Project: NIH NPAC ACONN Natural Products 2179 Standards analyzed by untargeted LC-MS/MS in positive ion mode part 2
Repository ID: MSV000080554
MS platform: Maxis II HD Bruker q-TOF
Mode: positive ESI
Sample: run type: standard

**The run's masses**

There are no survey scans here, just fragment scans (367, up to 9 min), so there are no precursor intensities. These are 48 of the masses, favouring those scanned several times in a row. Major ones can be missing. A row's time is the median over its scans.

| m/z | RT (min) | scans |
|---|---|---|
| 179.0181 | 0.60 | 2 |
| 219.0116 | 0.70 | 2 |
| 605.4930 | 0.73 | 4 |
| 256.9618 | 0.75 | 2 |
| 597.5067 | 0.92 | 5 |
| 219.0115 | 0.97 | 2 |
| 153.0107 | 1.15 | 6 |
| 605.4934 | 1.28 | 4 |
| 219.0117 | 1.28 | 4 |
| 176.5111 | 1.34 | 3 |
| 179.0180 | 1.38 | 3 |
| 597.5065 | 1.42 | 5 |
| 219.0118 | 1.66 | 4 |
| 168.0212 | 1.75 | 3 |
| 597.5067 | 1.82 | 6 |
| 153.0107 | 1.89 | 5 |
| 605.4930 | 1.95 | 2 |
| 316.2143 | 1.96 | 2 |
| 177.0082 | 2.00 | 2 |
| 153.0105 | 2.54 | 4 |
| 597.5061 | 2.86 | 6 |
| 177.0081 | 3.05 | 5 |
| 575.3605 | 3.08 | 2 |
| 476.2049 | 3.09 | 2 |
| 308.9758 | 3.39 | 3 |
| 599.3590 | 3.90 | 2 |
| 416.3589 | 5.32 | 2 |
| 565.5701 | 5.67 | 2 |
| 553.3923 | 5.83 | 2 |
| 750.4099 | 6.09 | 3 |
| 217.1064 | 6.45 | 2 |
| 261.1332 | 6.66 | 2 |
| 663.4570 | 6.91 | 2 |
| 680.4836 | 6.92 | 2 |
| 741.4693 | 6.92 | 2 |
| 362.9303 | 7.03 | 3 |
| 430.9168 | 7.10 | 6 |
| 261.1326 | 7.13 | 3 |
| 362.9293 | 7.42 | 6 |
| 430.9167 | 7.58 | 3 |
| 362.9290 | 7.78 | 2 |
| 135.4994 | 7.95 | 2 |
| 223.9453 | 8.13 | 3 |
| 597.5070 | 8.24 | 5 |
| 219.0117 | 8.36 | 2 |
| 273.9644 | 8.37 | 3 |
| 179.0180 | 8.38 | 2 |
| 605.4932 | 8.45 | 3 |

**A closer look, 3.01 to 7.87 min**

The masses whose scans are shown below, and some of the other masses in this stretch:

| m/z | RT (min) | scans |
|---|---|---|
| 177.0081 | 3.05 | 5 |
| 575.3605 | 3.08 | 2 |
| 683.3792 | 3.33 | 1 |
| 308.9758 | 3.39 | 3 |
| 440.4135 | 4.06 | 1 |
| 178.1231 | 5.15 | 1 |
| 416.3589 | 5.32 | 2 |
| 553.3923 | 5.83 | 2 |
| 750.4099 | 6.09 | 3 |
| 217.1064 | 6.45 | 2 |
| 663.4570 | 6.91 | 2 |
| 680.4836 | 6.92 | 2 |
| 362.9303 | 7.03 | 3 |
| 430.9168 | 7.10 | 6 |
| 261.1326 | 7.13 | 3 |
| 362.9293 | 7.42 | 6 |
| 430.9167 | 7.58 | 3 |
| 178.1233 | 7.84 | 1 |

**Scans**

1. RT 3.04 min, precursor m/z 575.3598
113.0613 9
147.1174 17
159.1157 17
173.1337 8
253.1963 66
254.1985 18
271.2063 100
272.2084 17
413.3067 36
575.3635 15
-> Ion formula C33H51O8+; adduct and structure open. (p = 1.00)

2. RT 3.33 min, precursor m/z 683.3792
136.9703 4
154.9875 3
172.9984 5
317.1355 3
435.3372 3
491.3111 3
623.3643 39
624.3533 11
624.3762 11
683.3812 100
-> [M+Na]+ of C37H56O10: 26-Deoxyactein, CC(=O)OC1CC23CC24CCC(OC2OCC(O)C(O)C2O)C(C)(C)C4CCC3C2(C)CC3OC4(CC(C)C3C12C)OCC1(C)OC14, or an isomer much like it. (p = 1.00)

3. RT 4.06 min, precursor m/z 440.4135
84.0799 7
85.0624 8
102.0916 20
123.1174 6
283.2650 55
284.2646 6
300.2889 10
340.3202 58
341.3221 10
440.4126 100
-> C27H54NO3+; most likely C27H53NO3 as [M+H]+. No structure assigned. (p = 0.94).
Candidates for C27H53NO3 [M+H]+, with the chance of each:
- CCCCCCCCCCCCCCCC(=O)OCCN1C(C)(C)CC(O)CC1(C)C (in silico), p=0.20
- something else, p=0.80

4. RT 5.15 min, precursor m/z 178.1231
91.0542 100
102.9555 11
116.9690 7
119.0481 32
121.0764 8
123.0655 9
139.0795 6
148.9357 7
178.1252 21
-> Ion formula C11H16NO+; adduct and structure open. (p = 0.96)

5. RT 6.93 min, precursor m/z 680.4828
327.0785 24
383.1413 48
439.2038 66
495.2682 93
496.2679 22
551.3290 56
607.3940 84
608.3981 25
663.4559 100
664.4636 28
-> Ion formula C42H67NO4P+; adduct and structure open. (p = 0.94) Class: Organic phosphoric acids and derivatives.

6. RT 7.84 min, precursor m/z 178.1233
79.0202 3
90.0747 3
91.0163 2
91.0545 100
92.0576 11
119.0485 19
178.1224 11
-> Ion formula C11H16NO+; adduct and structure open. (p = 0.99).
Candidates for C11H16NO [M]+, with the chance of each:
- (2-formylphenyl)methyl-trimethylazanium, C[N+](C)(C)Cc1ccccc1C=O, p=0.21
- (4-formylphenyl)methyl-trimethylazanium, C[N+](C)(C)Cc1ccc(C=O)cc1, p=0.21
- trimethyl-(2-oxo-1-phenylethyl)azanium, C[N+](C)(C)C(C=O)c1ccccc1, p=0.05
- trimethyl(phenacyl)azanium, C[N+](C)(C)CC(=O)c1ccccc1, p=0.05
- something else, p=0.48

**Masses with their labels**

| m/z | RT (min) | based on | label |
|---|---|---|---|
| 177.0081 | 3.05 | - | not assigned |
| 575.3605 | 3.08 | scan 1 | C33H51O8+ |
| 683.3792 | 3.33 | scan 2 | 26-Deoxyactein or an isomer, C37H56O10 [M+Na]+ |
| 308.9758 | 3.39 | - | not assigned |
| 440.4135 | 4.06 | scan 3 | probably C27H53NO3 [M+H]+ |
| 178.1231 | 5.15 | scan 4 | C11H16NO+ |
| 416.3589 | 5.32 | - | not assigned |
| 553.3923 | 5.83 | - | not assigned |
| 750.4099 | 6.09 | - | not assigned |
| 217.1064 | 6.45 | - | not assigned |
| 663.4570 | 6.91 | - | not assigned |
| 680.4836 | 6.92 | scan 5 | C42H67NO4P+ |
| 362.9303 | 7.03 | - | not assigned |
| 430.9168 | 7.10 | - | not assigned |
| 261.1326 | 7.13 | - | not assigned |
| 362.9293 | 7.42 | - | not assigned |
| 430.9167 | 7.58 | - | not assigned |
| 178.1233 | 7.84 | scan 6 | C11H16NO+ |